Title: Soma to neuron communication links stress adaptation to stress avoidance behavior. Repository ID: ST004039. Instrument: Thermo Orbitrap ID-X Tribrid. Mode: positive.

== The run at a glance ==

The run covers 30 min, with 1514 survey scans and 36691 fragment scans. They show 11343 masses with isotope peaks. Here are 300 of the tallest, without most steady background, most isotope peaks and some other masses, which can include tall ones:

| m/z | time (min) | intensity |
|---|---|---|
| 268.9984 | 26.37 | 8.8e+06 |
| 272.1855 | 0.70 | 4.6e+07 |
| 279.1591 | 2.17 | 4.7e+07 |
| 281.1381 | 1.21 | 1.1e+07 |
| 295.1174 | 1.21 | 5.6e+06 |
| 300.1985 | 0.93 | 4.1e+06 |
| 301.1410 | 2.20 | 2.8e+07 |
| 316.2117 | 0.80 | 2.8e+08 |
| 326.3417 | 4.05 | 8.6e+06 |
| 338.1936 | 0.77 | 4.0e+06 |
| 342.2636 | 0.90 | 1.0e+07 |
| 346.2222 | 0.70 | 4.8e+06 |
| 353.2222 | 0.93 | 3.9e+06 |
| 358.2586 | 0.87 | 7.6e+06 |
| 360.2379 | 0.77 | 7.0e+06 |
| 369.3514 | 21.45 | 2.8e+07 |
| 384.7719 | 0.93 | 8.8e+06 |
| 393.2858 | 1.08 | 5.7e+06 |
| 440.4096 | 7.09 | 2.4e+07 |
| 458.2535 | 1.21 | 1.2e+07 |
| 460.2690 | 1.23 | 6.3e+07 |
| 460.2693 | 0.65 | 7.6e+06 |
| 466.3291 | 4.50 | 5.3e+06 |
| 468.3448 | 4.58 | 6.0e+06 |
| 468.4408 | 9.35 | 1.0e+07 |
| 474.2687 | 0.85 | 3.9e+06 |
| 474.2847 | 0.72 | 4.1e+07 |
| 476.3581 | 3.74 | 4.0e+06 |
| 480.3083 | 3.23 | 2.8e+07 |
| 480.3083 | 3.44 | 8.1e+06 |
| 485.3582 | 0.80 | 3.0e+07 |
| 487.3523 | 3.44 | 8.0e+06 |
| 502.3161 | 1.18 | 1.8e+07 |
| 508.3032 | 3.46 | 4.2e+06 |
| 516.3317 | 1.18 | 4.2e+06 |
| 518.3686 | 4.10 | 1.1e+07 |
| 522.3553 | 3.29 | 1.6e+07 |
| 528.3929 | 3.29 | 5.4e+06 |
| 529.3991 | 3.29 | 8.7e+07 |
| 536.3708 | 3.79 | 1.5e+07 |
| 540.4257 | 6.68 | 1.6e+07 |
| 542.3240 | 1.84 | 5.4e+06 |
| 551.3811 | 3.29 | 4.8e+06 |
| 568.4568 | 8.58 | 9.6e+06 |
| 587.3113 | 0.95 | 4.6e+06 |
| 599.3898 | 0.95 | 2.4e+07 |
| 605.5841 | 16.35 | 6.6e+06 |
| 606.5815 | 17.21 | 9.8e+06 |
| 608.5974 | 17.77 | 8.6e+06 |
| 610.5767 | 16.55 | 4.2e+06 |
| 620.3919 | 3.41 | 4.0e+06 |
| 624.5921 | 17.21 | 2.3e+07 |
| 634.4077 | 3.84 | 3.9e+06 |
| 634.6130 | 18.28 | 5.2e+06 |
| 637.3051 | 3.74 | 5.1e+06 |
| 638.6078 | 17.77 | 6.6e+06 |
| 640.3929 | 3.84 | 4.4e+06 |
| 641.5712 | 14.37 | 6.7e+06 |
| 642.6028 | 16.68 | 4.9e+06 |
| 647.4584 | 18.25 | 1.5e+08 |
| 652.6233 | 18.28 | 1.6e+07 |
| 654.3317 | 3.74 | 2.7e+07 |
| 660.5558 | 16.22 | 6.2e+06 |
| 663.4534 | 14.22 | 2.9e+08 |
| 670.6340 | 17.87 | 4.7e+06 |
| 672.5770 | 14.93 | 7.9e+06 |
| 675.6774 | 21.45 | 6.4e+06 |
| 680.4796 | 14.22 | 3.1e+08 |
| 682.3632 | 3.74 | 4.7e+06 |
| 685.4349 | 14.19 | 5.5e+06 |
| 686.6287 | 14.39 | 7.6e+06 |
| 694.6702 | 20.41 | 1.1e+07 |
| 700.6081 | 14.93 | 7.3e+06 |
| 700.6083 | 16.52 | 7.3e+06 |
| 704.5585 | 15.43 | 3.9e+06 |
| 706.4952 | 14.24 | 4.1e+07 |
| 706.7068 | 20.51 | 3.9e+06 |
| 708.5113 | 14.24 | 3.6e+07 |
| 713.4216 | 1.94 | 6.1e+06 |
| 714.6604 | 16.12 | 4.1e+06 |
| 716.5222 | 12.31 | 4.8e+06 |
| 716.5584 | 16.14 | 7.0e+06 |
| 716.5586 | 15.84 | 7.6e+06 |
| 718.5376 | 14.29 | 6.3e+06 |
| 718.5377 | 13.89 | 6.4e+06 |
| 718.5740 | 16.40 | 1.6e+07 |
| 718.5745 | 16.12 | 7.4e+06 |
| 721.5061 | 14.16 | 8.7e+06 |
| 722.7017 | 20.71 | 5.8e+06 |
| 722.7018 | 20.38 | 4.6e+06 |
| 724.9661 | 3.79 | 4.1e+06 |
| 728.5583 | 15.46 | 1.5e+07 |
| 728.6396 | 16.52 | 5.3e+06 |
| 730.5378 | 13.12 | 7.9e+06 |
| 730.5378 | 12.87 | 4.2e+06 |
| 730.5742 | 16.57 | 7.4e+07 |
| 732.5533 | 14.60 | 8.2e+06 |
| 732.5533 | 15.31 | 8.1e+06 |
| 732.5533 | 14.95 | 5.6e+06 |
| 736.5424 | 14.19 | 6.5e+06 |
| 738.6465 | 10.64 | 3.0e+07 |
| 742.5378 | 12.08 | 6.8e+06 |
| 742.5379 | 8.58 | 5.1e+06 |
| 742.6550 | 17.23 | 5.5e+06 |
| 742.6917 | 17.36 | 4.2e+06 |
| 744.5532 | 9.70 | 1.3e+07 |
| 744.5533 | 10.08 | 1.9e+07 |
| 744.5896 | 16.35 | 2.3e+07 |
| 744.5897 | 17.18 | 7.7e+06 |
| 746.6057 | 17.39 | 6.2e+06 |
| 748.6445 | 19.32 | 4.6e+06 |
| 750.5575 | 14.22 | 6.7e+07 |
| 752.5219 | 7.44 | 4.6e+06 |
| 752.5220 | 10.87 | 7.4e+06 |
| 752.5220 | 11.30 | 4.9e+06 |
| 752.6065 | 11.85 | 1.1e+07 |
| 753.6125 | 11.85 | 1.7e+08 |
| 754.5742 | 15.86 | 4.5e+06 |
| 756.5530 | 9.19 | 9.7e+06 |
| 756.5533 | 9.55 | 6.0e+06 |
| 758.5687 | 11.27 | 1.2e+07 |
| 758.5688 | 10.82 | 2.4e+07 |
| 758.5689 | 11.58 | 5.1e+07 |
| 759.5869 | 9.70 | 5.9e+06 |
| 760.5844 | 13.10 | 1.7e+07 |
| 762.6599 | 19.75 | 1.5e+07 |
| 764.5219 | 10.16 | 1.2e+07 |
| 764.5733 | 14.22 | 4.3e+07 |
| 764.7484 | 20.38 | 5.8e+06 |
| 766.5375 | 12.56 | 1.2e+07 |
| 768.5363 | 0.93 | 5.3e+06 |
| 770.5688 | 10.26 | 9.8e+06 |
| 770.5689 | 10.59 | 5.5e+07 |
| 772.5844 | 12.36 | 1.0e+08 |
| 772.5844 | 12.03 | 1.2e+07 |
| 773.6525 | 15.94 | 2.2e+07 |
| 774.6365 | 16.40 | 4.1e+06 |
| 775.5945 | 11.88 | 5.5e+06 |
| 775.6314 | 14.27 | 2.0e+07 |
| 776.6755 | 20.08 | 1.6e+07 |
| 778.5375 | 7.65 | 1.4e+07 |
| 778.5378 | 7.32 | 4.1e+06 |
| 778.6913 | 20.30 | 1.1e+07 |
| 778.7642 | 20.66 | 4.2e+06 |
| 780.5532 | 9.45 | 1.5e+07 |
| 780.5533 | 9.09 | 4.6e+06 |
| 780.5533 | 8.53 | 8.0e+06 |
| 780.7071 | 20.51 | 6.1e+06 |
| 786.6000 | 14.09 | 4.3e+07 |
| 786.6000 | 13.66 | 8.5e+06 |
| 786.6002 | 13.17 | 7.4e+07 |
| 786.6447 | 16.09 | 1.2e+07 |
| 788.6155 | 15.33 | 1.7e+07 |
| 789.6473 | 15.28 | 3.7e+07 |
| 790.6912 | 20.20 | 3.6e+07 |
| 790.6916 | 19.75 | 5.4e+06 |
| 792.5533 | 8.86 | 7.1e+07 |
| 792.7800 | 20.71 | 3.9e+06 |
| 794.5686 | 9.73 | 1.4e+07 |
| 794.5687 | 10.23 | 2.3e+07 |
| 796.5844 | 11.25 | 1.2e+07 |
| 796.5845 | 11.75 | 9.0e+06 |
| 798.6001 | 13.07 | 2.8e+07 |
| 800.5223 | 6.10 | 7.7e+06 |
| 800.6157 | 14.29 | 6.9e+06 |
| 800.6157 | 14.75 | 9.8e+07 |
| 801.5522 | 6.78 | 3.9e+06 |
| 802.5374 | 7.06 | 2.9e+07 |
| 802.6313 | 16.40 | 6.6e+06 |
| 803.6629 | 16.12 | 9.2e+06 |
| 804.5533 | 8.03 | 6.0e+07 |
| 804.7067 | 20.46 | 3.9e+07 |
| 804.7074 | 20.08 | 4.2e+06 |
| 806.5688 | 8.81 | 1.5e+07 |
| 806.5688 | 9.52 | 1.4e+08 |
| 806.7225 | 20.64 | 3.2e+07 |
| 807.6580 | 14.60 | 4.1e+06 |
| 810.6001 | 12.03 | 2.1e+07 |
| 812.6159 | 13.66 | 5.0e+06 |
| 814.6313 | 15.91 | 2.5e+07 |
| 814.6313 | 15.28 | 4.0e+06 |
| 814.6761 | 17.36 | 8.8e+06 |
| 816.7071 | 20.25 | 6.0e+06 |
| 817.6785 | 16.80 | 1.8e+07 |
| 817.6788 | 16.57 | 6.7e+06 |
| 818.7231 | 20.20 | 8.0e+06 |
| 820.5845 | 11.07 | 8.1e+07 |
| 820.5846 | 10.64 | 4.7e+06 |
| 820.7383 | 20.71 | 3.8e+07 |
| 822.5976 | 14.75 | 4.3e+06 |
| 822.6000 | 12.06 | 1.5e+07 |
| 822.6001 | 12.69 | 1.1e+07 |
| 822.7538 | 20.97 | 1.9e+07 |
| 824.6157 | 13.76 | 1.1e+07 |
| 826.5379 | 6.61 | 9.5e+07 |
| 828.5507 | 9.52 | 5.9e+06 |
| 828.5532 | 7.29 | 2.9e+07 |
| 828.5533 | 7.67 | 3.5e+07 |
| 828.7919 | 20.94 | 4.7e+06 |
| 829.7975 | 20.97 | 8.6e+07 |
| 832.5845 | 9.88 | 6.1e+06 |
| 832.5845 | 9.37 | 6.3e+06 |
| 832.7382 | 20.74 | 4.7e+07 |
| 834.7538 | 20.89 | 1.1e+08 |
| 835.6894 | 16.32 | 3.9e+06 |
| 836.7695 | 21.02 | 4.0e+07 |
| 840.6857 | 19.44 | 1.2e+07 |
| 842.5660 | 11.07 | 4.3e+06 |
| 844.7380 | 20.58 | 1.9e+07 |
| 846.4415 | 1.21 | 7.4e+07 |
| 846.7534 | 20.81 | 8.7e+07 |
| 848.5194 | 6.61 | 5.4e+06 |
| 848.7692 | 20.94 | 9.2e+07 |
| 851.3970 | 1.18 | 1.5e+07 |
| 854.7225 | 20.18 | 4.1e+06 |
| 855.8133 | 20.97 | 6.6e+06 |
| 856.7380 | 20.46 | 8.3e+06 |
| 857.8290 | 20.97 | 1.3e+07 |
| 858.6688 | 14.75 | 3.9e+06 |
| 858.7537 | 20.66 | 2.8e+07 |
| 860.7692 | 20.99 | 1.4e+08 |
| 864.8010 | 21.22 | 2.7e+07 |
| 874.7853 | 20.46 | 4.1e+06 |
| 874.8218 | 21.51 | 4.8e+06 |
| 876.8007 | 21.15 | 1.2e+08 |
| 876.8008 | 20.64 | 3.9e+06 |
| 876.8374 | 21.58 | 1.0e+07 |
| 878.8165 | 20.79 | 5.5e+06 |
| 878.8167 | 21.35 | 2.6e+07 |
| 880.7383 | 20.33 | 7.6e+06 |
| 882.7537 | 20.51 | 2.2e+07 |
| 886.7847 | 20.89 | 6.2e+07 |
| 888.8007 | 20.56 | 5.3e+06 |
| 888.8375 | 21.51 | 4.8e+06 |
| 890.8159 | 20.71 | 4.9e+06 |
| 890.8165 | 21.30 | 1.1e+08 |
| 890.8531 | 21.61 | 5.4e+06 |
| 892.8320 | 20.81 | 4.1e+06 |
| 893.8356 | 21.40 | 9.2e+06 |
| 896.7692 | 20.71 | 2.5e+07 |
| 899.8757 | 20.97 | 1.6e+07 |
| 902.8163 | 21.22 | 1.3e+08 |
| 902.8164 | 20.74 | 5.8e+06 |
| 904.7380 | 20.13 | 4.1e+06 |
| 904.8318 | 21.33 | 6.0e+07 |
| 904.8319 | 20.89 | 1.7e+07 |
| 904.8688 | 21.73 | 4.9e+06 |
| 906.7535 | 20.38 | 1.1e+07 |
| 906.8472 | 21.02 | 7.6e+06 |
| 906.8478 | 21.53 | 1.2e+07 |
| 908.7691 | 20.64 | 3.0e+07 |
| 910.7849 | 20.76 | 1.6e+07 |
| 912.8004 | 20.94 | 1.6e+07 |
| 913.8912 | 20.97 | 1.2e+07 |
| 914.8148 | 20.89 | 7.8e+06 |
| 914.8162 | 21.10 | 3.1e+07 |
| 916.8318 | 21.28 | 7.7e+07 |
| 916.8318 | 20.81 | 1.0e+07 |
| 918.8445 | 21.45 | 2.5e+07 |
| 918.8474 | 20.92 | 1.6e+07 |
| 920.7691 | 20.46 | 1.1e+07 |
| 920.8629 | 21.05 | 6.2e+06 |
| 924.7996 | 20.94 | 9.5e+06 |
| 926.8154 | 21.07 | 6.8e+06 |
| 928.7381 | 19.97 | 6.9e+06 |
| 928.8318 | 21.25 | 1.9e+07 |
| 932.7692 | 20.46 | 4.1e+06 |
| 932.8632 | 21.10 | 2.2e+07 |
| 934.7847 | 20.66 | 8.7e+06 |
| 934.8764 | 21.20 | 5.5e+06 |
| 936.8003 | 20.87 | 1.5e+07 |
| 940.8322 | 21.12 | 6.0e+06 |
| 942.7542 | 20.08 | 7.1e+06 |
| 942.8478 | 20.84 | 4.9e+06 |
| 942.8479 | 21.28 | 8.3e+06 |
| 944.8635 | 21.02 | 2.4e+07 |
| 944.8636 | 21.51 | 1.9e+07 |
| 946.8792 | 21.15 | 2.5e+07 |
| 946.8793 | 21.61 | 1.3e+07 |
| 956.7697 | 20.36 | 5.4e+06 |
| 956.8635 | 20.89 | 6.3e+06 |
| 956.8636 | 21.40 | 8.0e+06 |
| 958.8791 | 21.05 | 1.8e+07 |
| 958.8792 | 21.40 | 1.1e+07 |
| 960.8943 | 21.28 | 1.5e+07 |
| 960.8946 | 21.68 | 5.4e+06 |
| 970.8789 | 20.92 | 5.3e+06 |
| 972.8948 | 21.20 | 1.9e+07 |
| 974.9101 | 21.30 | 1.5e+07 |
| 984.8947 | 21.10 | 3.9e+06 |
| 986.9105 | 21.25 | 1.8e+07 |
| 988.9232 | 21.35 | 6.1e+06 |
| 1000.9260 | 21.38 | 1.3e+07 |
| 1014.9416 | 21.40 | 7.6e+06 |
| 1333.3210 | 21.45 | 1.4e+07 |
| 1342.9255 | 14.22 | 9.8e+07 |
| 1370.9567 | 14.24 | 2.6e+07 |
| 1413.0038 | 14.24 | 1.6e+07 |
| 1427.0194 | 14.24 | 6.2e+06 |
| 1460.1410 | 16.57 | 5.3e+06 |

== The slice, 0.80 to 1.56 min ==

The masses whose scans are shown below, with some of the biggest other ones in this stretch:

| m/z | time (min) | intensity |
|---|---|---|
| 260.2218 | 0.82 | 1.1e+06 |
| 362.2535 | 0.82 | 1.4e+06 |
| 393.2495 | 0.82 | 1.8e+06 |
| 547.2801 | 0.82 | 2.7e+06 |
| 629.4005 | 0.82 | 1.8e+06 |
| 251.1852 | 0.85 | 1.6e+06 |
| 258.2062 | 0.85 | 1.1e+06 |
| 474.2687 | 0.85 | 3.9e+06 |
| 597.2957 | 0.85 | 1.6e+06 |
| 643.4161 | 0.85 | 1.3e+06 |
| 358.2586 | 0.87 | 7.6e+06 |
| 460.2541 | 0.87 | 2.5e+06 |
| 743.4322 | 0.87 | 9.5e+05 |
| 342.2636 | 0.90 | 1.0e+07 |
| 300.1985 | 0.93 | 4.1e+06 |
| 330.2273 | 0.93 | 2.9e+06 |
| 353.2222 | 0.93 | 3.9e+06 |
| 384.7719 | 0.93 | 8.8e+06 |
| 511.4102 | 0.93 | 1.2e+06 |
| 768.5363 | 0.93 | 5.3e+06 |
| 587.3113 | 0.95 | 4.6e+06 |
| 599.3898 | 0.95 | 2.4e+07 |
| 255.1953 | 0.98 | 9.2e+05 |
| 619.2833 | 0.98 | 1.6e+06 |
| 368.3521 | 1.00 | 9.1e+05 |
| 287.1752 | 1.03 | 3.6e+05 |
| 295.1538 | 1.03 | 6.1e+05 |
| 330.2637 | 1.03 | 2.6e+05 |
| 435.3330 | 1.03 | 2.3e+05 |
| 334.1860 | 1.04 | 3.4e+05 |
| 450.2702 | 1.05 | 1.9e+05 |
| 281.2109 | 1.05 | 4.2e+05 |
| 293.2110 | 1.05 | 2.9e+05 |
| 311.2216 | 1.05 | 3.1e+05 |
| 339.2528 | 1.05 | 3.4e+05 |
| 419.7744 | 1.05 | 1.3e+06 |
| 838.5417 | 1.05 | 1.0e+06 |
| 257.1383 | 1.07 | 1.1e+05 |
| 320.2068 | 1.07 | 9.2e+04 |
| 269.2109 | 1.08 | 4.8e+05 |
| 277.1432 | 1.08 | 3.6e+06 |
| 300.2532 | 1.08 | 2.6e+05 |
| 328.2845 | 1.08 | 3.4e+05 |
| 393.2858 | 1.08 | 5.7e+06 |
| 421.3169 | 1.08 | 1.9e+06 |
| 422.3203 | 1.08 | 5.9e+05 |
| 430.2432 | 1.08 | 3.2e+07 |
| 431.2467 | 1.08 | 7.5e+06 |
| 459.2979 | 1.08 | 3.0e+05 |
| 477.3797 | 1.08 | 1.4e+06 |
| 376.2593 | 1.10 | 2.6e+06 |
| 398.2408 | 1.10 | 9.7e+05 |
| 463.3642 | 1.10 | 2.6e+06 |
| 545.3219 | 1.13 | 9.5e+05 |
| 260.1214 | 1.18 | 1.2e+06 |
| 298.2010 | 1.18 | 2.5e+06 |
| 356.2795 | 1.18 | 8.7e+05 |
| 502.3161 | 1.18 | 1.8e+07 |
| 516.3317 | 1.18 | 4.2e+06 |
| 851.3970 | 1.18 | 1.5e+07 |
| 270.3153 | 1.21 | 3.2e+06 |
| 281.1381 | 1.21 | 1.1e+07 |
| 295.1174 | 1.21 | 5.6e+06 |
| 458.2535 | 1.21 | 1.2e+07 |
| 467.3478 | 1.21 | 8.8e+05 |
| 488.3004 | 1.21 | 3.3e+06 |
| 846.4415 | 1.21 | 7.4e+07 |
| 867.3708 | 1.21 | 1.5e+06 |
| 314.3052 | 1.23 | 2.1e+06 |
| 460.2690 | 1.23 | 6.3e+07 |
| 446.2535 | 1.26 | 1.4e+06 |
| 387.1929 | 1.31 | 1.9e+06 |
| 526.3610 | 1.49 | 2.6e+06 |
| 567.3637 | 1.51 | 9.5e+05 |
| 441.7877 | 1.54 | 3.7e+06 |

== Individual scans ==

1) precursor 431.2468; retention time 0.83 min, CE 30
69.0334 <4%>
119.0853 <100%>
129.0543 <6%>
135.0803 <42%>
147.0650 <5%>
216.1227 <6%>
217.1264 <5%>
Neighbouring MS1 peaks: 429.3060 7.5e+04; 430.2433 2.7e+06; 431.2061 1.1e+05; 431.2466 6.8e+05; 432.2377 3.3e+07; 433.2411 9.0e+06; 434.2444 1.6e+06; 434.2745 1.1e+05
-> Composition C21H36NO8+; not identified further. What was isolated is the M+1 isotope of that ion.

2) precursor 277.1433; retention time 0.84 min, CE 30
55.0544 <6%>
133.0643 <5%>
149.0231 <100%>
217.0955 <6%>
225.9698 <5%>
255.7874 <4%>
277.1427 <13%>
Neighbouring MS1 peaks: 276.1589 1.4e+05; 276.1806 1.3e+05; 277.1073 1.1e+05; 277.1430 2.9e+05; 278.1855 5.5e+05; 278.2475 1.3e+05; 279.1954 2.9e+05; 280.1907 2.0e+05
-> Composition C16H21O4+; not identified further.
Assigned peaks: 277.1427: C16H21O4+ precursor; 149.0231: C8H5O3+; 133.0643: C9H9O+; 55.0544: C4H7+

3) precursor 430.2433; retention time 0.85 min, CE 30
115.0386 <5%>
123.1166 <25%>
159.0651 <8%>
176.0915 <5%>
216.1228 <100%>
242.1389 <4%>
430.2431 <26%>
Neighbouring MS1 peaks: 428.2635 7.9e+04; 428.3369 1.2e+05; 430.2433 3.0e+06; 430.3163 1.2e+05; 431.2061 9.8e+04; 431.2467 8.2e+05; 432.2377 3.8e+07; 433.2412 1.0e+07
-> Likely COC(=O)CCC(=O)OCCN1C(C)(C)CC(OC(=O)CCC(=O)OC)CC1(C)C (C21H35NO8, [M+H]+). Class: Carboxylic acids and derivatives.
Possible structures for C21H35NO8 [M+H]+ (probability): COC(=O)CCC(=O)OCCN1C(C)(C)CC(OC(=O)CCC(=O)OC)CC1(C)C: 0.78; not listed: 0.22
Assigned peaks: 430.2431: C21H36NO8+ precursor; 242.1389: C12H20NO4+; 216.1228: C10H18NO4+; 176.0915: C7H14NO4+; 159.0651: C7H11O4+ from *CCOC(=O)CCC(=O)OC; 123.1166: C9H15+; 115.0386: C5H7O3+ from *C(=O)CCC(=O)OC

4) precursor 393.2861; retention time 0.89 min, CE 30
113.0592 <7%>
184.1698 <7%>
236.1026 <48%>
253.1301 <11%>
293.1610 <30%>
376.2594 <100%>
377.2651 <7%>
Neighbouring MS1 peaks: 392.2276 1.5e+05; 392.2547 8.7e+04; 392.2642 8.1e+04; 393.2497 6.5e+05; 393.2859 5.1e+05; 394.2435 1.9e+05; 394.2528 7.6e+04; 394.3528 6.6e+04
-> Composition C21H37N4O3+; not identified further. This scan alone may not settle the call. The spectrum may be mixed.
Assigned peaks: 376.2594: C21H34N3O3+ (NH3 lost); 293.1610: C14H21N4O3+; 236.1026: C11H14N3O3+; 184.1698: C11H22NO+; 113.0592: C6H9O2+

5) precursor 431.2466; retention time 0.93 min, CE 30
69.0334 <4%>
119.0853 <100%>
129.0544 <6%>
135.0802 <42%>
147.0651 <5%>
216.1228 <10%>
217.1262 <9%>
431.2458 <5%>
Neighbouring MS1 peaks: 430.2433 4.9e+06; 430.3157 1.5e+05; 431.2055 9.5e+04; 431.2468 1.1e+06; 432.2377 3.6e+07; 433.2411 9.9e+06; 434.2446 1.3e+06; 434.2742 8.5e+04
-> Composition C21H36NO8+; not identified further. What was isolated is the M+1 isotope of that ion.

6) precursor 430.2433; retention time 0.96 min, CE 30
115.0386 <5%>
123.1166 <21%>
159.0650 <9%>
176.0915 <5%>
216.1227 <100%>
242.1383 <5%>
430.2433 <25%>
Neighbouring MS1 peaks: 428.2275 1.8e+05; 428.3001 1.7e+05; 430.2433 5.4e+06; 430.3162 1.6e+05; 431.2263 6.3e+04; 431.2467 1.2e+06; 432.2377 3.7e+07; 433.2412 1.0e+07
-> Composition C21H36NO8+; not identified further.
Assigned peaks: 430.2433: C21H36NO8+ precursor; 242.1383: C12H20NO4+; 216.1227: C10H18NO4+; 176.0915: C7H14NO4+; 159.0650: C7H11O4+; 123.1166: C9H15+; 115.0386: C5H7O3+

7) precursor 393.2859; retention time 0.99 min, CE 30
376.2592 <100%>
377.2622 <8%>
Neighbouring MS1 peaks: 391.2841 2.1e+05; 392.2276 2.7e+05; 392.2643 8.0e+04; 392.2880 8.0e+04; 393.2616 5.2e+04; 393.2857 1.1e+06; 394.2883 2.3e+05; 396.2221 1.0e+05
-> Composition C21H37N4O3+; not identified further.
Assigned peaks: 376.2592: C21H34N3O3+ (NH3 lost)

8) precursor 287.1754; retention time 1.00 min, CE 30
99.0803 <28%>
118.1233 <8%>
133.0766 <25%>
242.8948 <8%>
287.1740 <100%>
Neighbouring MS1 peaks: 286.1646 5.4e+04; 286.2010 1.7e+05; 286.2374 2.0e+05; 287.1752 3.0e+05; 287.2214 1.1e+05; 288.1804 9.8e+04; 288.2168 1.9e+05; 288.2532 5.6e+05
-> Tentative composition C17H23N2O2+. This scan alone may not settle the call.
Assigned peaks: 287.1740: C17H23N2O2+ precursor; 133.0766: C8H9N2+; 118.1233: C6H16NO+; 99.0803: C6H11O+

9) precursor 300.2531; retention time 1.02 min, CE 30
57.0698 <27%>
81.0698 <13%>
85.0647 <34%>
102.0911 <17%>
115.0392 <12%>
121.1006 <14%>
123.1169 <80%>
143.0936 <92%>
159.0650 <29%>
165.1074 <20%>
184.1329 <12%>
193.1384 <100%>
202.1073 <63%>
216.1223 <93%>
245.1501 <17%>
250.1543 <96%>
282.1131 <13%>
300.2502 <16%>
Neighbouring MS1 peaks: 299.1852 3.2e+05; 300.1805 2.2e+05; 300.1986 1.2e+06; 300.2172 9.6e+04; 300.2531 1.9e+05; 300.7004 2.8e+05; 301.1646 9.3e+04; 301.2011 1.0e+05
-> Tentative composition C17H34NO3+. This scan alone may not settle the call. Much of the strong signal is not assigned to this ion. The spectrum may be mixed.

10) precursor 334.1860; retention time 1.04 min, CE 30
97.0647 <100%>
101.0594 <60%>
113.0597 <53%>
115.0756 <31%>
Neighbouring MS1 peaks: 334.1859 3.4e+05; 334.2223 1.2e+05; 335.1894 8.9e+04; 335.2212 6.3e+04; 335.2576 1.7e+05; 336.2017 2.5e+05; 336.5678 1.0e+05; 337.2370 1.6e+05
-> Composition C15H28NO7+; not identified further.
Assigned peaks: 115.0756: C6H11O2+; 113.0597: C6H9O2+; 101.0594: C5H9O2+; 97.0647: C6H9O+

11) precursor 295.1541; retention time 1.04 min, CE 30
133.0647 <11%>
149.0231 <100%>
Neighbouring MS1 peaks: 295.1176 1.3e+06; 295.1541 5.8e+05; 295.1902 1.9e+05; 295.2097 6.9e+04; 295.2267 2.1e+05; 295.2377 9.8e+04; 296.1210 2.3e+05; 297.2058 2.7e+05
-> Likely formula C16H22O5 ([M+H]+, ion C16H23O5+). The spectrum may be mixed.
Possible structures for C16H22O5 [M+H]+ (probability): Mono(2-ethyl-5-hydroxyhexyl)phthalate, CCC(CCC(C)O)COC(=O)c1ccccc1C(=O)O: 0.16; butyl 2-butylperoxycarbonylbenzoate, CCCCOOC(=O)c1ccccc1C(=O)OCCCC: 0.03; not listed: 0.81
Assigned peaks: 149.0231: C8H5O3+; 133.0647: C9H9O+

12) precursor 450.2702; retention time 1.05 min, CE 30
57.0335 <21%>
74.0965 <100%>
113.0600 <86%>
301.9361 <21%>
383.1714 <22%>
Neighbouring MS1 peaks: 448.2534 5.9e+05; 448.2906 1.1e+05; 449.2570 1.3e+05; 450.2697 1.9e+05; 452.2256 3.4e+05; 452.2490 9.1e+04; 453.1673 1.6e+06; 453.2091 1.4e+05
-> Ranked ion formulas (unconfirmed): C21H40NO9+, score 0.32. By mass alone: 113.0600 C6H9O2+, 74.0965 C4H12N+, 57.0335 C3H5O+.

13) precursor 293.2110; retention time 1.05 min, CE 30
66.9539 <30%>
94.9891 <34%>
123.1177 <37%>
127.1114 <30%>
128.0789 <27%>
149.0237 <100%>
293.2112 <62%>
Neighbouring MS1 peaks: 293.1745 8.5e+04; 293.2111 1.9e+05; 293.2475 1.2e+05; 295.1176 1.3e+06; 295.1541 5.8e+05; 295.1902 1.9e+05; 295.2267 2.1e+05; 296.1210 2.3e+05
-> Tentative composition C18H29O3+. This scan alone may not settle the call. The spectrum may be mixed.

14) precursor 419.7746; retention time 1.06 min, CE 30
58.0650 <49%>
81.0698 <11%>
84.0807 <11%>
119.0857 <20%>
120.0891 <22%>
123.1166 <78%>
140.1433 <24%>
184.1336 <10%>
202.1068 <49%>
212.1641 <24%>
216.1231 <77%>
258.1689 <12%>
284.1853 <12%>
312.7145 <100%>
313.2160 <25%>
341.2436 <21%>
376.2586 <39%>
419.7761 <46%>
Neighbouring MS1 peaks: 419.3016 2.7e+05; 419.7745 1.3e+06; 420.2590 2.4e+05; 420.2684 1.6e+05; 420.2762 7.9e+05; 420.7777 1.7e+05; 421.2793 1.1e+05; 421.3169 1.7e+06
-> Likely multiply charged ion. This ion alone may not settle the call. The spectrum may be mixed.

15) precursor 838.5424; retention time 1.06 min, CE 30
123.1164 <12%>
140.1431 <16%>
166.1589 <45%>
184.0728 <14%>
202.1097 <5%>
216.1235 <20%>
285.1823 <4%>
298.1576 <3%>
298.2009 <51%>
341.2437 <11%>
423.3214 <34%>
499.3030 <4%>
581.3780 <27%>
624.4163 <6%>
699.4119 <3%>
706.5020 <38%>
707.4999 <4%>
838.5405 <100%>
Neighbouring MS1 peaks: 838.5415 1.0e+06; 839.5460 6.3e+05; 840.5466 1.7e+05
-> By mass alone: 166.1589 C11H20N+, 140.1431 C9H18N+, 123.1164 C9H15+.

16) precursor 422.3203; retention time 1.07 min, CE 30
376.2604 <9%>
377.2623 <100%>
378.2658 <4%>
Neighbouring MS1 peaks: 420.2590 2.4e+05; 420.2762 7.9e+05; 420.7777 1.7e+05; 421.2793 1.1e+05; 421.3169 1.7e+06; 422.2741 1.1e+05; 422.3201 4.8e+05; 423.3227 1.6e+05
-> Tentative composition C23H41N4O3+. What was isolated is the M+1 isotope of that ion.

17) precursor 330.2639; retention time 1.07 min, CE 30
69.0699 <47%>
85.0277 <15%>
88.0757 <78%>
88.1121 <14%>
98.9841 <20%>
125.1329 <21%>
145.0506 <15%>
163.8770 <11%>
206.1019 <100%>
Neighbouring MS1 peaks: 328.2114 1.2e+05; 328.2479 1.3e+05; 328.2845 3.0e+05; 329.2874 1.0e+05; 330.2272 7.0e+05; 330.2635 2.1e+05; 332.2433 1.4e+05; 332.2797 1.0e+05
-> Tentative composition C18H36NO4+. This scan alone may not settle the call. The spectrum may be mixed.
Assigned peaks: 125.1329: C9H17+; 88.1121: C5H14N+; 88.0757: C4H10NO+; 85.0277: C4H5O2+; 69.0699: C5H9+

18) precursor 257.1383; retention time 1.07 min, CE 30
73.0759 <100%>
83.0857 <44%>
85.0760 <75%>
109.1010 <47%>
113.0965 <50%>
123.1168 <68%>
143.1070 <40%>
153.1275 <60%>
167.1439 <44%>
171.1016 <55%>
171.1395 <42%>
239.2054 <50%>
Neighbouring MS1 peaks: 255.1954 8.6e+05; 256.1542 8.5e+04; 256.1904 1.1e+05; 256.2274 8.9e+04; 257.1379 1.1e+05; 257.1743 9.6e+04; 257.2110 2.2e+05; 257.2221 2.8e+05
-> Tentative composition C13H21O5+. This ion alone may not settle the call. The spectrum may be mixed.
Assigned peaks: 171.1016: C9H15O3+ (C4H6O2 lost); 153.1275: C10H17O+; 143.1070: C8H15O2+; 123.1168: C9H15+; 113.0965: C7H13O+; 109.1010: C8H13+; 83.0857: C6H11+

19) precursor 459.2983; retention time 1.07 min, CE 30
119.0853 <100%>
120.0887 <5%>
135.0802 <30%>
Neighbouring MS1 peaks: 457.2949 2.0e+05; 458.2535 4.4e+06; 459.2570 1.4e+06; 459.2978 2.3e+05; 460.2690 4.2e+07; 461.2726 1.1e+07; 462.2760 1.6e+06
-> Ranked ion formulas (unconfirmed): C23H44N2O5P+, score 0.85. If right, neutral C23H43N2O5P, [M+H]+. Assuming C23H44N2O5P+: assigned ions: 135.0802 C9H11O+, 119.0853 C9H11+. The spectrum may be mixed.

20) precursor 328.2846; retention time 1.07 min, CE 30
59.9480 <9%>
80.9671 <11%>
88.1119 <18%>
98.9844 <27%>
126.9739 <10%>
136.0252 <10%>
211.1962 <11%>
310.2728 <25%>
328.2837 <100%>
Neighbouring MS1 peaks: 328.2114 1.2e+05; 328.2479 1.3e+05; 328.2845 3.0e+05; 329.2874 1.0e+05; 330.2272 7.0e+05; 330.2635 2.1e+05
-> Tentative composition C19H38NO3+.

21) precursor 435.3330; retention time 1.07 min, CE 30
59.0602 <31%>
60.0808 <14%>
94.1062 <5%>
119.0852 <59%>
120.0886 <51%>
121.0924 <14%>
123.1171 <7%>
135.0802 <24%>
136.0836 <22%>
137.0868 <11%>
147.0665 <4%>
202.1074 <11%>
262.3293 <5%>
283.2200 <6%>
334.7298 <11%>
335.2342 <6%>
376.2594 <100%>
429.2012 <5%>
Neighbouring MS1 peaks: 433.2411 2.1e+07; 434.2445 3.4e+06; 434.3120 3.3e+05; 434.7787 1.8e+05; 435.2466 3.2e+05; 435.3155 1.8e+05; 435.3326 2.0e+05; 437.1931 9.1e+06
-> Neutral losses: C3H9N to 376.2594. By mass alone: 135.0802 C9H11O+, 123.1171 C9H15+, 119.0852 C9H11+, 60.0808 C3H10N+, 59.0602 C2H7N2+. The spectrum may be mixed.

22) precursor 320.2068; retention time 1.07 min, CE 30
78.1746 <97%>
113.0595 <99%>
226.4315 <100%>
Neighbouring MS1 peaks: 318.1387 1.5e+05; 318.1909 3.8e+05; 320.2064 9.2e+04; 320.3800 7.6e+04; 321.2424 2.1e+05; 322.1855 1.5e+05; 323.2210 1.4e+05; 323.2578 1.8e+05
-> Composition C15H30NO6+; not identified further. This scan alone may not settle the call. Much of the strong signal is not assigned to this ion.

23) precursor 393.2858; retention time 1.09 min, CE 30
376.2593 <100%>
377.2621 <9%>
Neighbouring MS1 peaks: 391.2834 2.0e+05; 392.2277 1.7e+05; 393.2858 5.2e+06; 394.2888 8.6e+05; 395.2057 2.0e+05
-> Tentative composition C21H37N4O3+.
Possible structures for C21H33N3O3 [M+NH4]+ (probability): CC(C)(C)C(=O)Nc1cc(NC(=O)C(C)(C)C)cc(NC(=O)C(C)(C)C)c1: 0.46; not listed: 0.54
Assigned peaks: 376.2593: C21H34N3O3+ (NH3 lost)

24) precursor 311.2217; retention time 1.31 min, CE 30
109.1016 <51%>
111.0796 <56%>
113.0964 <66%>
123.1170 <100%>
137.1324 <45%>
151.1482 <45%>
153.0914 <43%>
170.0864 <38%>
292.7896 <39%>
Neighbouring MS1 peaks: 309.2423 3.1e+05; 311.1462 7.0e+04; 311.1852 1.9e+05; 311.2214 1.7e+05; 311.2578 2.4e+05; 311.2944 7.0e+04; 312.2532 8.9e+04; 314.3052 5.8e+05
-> Tentative composition C18H31O4+. This scan alone may not settle the call. The spectrum may be mixed.
Assigned peaks: 153.0914: C9H13O2+; 151.1482: C11H19+; 137.1324: C10H17+; 123.1170: C9H15+; 113.0964: C7H13O+; 111.0796: C7H11O+; 109.1016: C8H13+

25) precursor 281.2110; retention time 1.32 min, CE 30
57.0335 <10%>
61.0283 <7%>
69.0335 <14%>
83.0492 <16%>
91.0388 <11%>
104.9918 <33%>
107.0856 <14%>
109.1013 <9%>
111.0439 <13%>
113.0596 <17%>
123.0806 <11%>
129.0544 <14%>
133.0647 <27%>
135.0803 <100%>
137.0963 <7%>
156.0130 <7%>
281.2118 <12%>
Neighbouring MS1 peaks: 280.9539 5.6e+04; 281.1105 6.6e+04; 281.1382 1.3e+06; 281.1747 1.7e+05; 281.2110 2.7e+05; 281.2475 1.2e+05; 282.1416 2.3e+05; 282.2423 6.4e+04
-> Tentative composition C17H29O3+. The spectrum may be mixed.
Assigned peaks: 281.2118: C17H29O3+ precursor; 137.0963: C9H13O+; 135.0803: C9H11O+; 133.0647: C9H9O+; 129.0544: C6H9O3+; 123.0806: C8H11O+; 113.0596: C6H9O2+; 111.0439: C6H7O2+; 109.1013: C8H13+; 107.0856: C8H11+; 91.0388: C3H7O3+; 83.0492: C5H7O+; 69.0335: C4H5O+; 61.0283: C2H5O2+; 57.0335: C3H5O+

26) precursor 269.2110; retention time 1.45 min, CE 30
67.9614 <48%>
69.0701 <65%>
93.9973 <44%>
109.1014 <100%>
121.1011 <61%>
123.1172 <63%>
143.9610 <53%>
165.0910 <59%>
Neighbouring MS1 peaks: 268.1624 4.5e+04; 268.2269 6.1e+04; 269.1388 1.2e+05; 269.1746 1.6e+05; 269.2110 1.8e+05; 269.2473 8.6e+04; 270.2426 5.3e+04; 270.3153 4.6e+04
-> Tentative composition C16H29O3+. The spectrum may be mixed.
Assigned peaks: 123.1172: C9H15+; 121.1011: C9H13+; 109.1014: C8H13+; 69.0701: C5H9+

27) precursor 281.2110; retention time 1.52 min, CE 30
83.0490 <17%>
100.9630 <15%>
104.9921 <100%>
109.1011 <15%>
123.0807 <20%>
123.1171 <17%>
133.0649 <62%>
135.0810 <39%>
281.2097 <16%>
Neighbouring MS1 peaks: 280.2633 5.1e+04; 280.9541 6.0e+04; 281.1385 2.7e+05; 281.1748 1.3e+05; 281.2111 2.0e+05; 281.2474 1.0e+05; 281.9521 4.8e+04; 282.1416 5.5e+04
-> Likely formula C17H28O3 ([M+H]+, ion C17H29O3+). The spectrum may be mixed.
Assigned peaks: 281.2097: C17H29O3+ precursor; 135.0810: C9H11O+; 133.0649: C9H9O+; 123.1171: C9H15+; 123.0807: C8H11O+; 109.1011: C8H13+; 83.0490: C5H7O+

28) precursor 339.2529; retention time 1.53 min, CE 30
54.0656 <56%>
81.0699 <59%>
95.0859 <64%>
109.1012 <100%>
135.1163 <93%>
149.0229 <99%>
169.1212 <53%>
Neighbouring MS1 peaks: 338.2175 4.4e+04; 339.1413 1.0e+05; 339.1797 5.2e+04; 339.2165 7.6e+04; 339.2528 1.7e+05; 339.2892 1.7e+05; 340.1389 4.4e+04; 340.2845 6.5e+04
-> Composition C20H35O4+; not identified further.
Assigned peaks: 169.1212: C10H17O2+; 135.1163: C10H15+; 109.1012: C8H13+; 95.0859: C7H11+; 81.0699: C6H9+

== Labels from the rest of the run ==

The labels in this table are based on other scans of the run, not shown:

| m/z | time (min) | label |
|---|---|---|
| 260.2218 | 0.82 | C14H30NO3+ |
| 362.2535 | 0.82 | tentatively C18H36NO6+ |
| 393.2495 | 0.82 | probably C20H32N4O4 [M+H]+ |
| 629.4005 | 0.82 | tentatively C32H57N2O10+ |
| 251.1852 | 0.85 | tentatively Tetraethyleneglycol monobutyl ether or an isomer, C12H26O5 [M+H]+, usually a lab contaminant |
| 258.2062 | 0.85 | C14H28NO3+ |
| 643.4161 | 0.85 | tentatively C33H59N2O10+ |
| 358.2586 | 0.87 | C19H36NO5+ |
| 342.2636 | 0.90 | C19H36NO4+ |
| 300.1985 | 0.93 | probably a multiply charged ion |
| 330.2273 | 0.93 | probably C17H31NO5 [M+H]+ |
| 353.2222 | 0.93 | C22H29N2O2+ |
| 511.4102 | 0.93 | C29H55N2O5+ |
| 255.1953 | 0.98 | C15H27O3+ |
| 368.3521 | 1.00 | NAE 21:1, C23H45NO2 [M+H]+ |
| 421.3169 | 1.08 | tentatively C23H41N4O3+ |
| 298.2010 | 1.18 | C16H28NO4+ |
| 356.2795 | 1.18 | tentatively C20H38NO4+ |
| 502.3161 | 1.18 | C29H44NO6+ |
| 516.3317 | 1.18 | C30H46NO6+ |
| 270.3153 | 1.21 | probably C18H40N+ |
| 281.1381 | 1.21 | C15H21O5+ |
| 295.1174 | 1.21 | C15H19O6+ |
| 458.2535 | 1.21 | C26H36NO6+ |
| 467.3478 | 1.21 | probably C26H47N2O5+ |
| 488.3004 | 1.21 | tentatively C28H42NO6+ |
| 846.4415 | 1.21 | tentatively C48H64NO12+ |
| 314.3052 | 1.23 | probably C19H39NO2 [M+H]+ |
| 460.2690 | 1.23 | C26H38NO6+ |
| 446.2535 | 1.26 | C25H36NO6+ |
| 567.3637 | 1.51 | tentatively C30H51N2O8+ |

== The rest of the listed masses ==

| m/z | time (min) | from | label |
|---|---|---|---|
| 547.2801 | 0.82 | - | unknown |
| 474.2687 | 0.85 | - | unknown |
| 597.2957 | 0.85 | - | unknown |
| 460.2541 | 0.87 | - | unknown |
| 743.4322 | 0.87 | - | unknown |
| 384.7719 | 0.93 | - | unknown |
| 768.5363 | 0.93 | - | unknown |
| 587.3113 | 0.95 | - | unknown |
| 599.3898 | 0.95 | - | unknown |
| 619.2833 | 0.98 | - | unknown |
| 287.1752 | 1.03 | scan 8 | tentatively C17H23N2O2+ |
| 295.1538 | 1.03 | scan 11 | probably C16H22O5 [M+H]+ (the spectrum may be mixed) |
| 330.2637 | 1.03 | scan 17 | tentatively C18H36NO4+ (the spectrum may be mixed) |
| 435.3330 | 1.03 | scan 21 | unknown |
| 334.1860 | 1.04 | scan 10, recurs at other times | C15H28NO7+ (perhaps background, or a peak's tail) |
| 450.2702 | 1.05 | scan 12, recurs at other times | unknown (perhaps background, or a peak's tail) |
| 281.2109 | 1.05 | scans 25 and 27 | probably C17H28O3 [M+H]+ (the spectrum may be mixed) |
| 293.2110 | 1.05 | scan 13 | tentatively C18H29O3+ (the spectrum may be mixed) |
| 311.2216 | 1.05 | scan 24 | tentatively C18H31O4+ (the spectrum may be mixed) |
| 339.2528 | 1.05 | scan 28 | C20H35O4+ |
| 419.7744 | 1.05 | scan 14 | probably a multiply charged ion |
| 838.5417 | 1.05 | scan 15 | unknown |
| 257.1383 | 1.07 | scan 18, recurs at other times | tentatively C13H21O5+ (the spectrum may be mixed) (perhaps background, or a peak's tail) |
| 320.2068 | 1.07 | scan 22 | probably C15H30NO6+ (the spectrum may be mixed) |
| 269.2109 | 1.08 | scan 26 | tentatively C16H29O3+ (the spectrum may be mixed) |
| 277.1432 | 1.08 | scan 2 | C16H21O4+ |
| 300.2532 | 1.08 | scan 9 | tentatively C17H34NO3+ (the spectrum may be mixed) |
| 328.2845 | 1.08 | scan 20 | tentatively C19H38NO3+ |
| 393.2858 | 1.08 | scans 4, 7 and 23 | probably C21H37N4O3+ (the spectrum may be mixed), which with 376.2593 and 398.2408 fits [M+NH4]+ of C21H33N3O3 |
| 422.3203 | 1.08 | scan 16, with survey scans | probably an isotope peak of 421.3169 |
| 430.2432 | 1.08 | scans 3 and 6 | likely COC(=O)CCC(=O)OCCN1C(C)(C)CC(OC(=O)CCC(=O)OC)CC1(C)C, C21H35NO8 [M+H]+, usually a lab contaminant |
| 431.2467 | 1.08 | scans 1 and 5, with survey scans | probably an isotope peak of 430.2432 |
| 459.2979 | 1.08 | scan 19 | unknown |
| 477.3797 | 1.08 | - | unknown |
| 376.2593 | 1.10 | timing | probably [M+H]+ of the molecule that gives 393.2858 (C21H33N3O3) |
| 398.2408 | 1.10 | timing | probably [M+Na]+ of the molecule that gives 393.2858 (C21H33N3O3) |
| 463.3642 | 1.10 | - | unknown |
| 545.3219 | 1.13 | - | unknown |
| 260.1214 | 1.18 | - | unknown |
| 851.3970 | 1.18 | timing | probably [M+Na]+ of the molecule that gives 846.4415 (tentatively C48H60O12) |
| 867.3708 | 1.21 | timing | probably [M+K]+ of the molecule that gives 846.4415 (tentatively C48H60O12) |
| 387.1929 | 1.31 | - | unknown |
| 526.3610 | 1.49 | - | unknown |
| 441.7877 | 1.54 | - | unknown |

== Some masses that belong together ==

- At 1.08 min, 3 masses probably come from one molecule, C21H33N3O3: 393.2858 [M+NH4]+, 376.2593 [M+H]+ and 398.2408 [M+Na]+.
- At 1.21 min, 3 masses probably come from one molecule, C48H60O12: 846.4415 [M+NH4]+, 851.3970 [M+Na]+ and 867.3708 [M+K]+.